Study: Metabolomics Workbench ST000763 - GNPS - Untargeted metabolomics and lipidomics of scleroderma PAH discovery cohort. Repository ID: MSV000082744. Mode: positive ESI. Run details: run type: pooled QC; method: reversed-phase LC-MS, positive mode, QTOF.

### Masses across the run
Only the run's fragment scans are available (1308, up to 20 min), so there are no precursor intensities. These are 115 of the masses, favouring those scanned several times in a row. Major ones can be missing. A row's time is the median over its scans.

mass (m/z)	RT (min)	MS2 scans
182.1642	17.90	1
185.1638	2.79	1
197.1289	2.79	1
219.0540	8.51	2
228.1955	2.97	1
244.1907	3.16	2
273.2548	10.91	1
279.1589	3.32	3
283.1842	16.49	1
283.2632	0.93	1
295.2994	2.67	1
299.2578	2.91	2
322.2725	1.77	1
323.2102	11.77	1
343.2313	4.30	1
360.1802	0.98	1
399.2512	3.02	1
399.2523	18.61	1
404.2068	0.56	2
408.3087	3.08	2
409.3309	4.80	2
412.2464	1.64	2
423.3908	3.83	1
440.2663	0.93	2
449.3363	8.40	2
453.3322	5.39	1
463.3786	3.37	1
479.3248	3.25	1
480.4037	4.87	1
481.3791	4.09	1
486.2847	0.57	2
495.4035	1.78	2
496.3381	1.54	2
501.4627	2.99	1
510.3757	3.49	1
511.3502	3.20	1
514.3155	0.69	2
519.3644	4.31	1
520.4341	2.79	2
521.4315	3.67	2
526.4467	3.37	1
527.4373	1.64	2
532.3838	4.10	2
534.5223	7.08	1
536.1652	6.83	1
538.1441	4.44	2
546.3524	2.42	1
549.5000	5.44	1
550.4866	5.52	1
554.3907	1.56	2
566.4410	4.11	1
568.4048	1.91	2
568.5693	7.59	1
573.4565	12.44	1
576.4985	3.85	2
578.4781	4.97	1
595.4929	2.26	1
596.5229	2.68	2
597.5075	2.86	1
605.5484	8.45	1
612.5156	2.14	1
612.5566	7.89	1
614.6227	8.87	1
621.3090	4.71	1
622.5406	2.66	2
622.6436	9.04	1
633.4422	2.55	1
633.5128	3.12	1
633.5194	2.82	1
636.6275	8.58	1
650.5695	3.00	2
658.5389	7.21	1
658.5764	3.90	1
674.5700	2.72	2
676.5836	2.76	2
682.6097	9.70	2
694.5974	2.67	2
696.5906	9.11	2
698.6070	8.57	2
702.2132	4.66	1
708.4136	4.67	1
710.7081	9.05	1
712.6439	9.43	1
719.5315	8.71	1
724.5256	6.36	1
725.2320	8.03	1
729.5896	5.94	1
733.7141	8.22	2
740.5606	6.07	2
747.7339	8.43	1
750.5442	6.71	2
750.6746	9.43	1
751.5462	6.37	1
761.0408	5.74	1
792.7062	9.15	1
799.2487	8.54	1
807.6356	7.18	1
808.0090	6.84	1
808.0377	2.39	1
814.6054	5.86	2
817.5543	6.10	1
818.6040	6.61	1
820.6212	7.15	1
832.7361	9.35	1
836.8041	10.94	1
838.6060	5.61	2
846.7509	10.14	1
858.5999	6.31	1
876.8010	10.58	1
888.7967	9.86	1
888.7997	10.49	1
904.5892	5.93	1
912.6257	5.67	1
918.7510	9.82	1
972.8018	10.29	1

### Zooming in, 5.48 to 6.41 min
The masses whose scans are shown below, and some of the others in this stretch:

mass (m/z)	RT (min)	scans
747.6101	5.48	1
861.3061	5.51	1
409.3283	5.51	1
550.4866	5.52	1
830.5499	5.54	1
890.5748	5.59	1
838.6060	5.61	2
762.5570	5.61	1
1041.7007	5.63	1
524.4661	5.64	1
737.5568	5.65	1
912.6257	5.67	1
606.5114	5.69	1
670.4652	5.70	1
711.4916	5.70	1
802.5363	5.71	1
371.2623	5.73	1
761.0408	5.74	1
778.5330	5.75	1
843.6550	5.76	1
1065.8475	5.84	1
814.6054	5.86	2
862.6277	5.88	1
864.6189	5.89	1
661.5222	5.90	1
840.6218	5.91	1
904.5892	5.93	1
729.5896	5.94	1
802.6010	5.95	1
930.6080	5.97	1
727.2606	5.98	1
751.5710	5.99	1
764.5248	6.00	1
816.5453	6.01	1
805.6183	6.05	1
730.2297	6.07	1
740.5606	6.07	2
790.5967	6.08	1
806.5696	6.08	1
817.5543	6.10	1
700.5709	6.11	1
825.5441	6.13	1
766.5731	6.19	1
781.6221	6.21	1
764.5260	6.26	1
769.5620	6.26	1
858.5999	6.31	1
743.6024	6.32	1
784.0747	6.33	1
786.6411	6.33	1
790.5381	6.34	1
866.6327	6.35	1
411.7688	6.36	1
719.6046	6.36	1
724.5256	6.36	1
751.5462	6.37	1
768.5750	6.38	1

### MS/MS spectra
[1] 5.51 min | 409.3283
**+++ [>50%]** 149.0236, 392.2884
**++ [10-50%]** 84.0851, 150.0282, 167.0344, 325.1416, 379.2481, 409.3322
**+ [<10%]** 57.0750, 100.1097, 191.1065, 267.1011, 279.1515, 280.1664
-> Tentative formulas, best first: C23H46NaO4+, score 0.09.

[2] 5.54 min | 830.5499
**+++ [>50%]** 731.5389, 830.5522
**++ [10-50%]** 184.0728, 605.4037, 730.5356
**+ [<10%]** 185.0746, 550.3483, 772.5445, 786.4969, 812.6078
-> Tentative composition C44H81NO11P+.

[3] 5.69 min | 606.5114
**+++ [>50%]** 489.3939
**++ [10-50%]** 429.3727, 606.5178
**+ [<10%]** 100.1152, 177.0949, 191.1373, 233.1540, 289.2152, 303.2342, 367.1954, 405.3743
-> Tentative formulas, best first: C37H68NO5+, score 0.15.

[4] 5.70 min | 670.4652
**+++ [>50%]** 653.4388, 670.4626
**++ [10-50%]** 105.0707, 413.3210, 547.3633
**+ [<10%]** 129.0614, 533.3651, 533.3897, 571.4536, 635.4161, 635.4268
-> Neutral losses: NH3 to 653.4388. Fragments with one fitting formula: 105.0707 C8H9+.

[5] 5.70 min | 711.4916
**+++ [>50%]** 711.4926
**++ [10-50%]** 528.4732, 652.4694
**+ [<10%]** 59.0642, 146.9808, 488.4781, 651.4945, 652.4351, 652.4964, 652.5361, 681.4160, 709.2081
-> Tentative composition C42H67N2O7+. Another ion of the same compound would help confirm this.

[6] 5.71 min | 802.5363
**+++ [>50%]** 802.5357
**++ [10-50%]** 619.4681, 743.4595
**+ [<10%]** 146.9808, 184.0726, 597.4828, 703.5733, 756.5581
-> Likely the lipid PC 36:5 (C44H78NO8P, [M+Na]+). Confidence 0.86.
Assigned peaks:
m/z 802.5357 C44H78NNaO8P+ (precursor)
m/z 743.4595 C41H69NaO8P+ (C3H9N lost)

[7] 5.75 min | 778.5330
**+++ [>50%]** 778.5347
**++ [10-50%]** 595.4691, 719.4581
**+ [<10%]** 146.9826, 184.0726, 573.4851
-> Tentative composition C42H78NNaO8P+.

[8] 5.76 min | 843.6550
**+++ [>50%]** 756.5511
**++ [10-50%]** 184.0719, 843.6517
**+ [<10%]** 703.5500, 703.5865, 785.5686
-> Ion C47H92N2O8P+, likely [M+NH4]+ of C47H88NO8P; structure open. Confidence 0.81.
Assigned peaks:
m/z 843.6517 C47H92N2O8P+ (precursor)
m/z 756.5511 C42H79NO8P+ (C5H13N lost)

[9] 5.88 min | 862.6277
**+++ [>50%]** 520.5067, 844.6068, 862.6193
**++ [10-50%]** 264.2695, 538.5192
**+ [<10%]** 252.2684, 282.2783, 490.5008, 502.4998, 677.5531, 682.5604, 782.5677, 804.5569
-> Level 4: C46H87NO13 | [M+H]+.
Assigned peaks:
m/z 862.6193 C46H88NO13+ (precursor)
m/z 682.5604 C40H76NO7+
m/z 538.5192 C34H68NO3+
m/z 520.5067 C34H66NO2+
m/z 502.4998 C34H64NO+
m/z 264.2695 C18H34N+

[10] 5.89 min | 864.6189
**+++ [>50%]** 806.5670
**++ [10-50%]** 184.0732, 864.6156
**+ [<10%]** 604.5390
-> A weak lead: Hex2Cer 34:1;O2, C46H87NO13, [M+H]+. What was isolated is the M+2 isotope of that ion. Confidence 0.67.

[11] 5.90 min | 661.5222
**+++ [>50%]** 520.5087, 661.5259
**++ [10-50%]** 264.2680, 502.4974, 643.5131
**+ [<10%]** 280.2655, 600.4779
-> Likely the lipid PE-Cer 34:1;O2 (C36H73N2O6P, [M+H]+). Confidence 0.73.
Assigned peaks:
m/z 661.5259 C36H74N2O6P+ (precursor)
m/z 520.5087 C34H66NO2+
m/z 502.4974 C34H64NO+
m/z 264.2680 C18H34N+

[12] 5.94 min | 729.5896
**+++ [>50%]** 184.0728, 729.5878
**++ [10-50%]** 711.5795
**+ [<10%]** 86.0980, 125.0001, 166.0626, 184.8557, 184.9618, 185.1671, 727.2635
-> Lipid: SM 36:2;O2 (C41H81N2O6P, [M+H]+). Only the total of carbons and double bonds is known.
Assigned peaks:
m/z 729.5878 C41H82N2O6P+ (precursor)
m/z 711.5795 C41H80N2O5P+ (H2O lost)
m/z 184.0728 C5H15NO4P+
m/z 125.0001 C2H6O4P+

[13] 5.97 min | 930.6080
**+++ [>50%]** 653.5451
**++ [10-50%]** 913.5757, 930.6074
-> Ion C49H89NO13P+, likely [M+NH4]+ of C49H85O13P; structure open. Confidence 1.00. Likely class: Glycerophospholipids.
Assigned peaks:
m/z 930.6074 C49H89NO13P+ (precursor)
m/z 913.5757 C49H86O13P+ (NH3 lost)

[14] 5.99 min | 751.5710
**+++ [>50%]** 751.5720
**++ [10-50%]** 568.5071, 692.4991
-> Appears at about the same time as scan 12, and the two masses fit one molecule, C41H81N2O6P, as [M+H]+ there and [M+Na]+ here. [M+Na]+ of SM 36:2;O2, C41H81N2O6P. Confidence 0.96.
Assigned peaks:
m/z 751.5720 C41H81N2NaO6P+ (precursor)
m/z 692.4991 C38H72NNaO6P+ (C3H9N lost)

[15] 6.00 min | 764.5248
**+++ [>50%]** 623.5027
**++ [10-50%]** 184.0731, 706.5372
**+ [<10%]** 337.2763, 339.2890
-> Composition C43H75NO8P+; not identified further.

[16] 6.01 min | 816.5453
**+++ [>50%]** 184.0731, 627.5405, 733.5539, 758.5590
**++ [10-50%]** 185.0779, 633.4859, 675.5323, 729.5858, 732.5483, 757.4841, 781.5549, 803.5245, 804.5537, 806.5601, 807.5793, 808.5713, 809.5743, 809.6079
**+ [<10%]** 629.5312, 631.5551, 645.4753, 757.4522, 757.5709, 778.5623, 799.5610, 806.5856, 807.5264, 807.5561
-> Tentative composition C45H80NNaO8P+. Confidence 0.83. Likely class: Glycerophospholipids.
Assigned peaks:
m/z 675.5323 C43H72NaO4+

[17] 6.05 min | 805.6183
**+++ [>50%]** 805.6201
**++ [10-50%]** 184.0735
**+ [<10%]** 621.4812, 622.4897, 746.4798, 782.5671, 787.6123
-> Tentative composition C45H87N2NaO6P+. Another ion of the same compound would help confirm this. Confidence 0.64.

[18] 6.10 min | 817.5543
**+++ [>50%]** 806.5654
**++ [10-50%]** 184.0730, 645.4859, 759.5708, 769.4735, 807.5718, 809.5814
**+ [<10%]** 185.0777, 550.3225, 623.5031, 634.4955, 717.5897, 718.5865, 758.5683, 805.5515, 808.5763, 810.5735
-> Tentative composition C45H80NNaO8P+. What was isolated is the M+1 isotope of that ion.

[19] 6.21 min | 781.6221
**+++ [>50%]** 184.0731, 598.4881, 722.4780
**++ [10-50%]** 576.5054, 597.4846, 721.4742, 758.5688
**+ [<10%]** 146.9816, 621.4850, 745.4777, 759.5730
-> Composition C45H86N2O6P+; not identified further.

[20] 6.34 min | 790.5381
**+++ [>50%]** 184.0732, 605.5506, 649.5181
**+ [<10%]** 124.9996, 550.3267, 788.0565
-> Tentative composition C45H77NO8P+. Confidence 0.89. Likely class: Glycerophospholipids.
Assigned peaks:
m/z 605.5506 C39H73O4+
m/z 550.3267 C30H49NO6P+
m/z 184.0732 C5H15NO4P+

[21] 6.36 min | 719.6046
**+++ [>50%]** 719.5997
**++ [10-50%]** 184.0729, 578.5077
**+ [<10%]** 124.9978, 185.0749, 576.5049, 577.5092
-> [M+H]+ of SM 35:0;O2, C40H83N2O6P (rule-based lipid annotation).
Assigned peaks:
m/z 719.5997 C40H84N2O6P+ (precursor)
m/z 184.0729 C5H15NO4P+

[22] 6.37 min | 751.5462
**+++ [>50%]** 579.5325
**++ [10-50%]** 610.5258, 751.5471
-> Tentative composition C40H80O10P+.
Assigned peaks:
m/z 751.5471 C40H80O10P+ (precursor)
m/z 579.5325 C37H71O4+

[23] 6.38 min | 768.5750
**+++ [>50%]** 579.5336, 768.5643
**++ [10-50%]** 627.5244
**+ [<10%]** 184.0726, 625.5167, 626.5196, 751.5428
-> [M+NH4]+ of PG 34:0, C40H79O10P (rule-based lipid annotation).
Assigned peaks:
m/z 579.5336 C37H71O4+

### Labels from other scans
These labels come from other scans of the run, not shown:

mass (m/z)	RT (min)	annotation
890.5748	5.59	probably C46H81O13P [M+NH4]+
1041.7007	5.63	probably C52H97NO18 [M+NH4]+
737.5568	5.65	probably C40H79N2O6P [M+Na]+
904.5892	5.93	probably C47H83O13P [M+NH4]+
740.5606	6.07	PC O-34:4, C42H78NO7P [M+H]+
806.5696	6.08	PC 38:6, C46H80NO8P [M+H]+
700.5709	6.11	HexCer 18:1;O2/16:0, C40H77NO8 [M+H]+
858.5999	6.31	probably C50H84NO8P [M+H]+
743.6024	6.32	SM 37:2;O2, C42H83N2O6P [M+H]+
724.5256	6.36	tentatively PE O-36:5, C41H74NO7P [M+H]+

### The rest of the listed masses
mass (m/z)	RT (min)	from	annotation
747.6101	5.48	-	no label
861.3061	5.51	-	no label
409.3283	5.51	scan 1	no label
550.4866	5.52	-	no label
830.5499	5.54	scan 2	tentatively C44H81NO11P+
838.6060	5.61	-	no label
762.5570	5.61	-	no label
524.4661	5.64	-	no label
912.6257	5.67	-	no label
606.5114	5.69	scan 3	no label
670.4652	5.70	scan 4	no label
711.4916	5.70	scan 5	tentatively C42H67N2O7+
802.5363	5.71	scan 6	likely PC 36:5, C44H78NO8P [M+Na]+
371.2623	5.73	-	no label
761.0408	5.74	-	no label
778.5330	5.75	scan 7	tentatively C42H78NNaO8P+
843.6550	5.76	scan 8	probably C47H88NO8P [M+NH4]+
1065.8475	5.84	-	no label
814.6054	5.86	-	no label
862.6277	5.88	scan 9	probably C46H87NO13 [M+H]+
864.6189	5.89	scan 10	perhaps an isotope peak of C46H88NO13+
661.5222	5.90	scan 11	likely PE-Cer 34:1;O2, C36H73N2O6P [M+H]+
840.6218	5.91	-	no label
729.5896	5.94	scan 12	SM 36:2;O2, C41H81N2O6P [M+H]+
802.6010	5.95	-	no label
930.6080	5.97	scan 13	probably C49H85O13P [M+NH4]+
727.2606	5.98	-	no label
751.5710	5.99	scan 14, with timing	probably [M+Na]+ of the molecule that gives 729.5896 (SM 36:2;O2)
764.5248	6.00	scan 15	probably C43H75NO8P+
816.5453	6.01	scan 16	tentatively C45H80NNaO8P+
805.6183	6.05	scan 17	tentatively C45H87N2NaO6P+
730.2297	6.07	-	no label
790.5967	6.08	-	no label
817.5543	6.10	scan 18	perhaps an isotope peak of C45H80NNaO8P+
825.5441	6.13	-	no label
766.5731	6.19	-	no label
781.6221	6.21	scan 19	probably C45H86N2O6P+
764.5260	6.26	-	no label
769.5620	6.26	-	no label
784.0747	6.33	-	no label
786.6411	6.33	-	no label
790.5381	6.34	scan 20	tentatively C45H77NO8P+
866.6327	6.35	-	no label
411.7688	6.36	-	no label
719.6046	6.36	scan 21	SM 35:0;O2, C40H83N2O6P [M+H]+
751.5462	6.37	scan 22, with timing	probably [M+H]+ of the molecule that gives 768.5750 (PG 34:0 or its isomer BMP)
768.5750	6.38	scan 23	PG 34:0 or its isomer BMP, C40H79O10P [M+NH4]+

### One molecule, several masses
- At 5.94 min, 2 masses probably come from one molecule, SM 36:2;O2 (C41H81N2O6P): 729.5896 [M+H]+ and 751.5710 [M+Na]+.
- At 6.38 min, 2 masses probably come from one molecule, PG 34:0 or its isomer BMP (C40H79O10P): 768.5750 [M+NH4]+ and 751.5462 [M+H]+.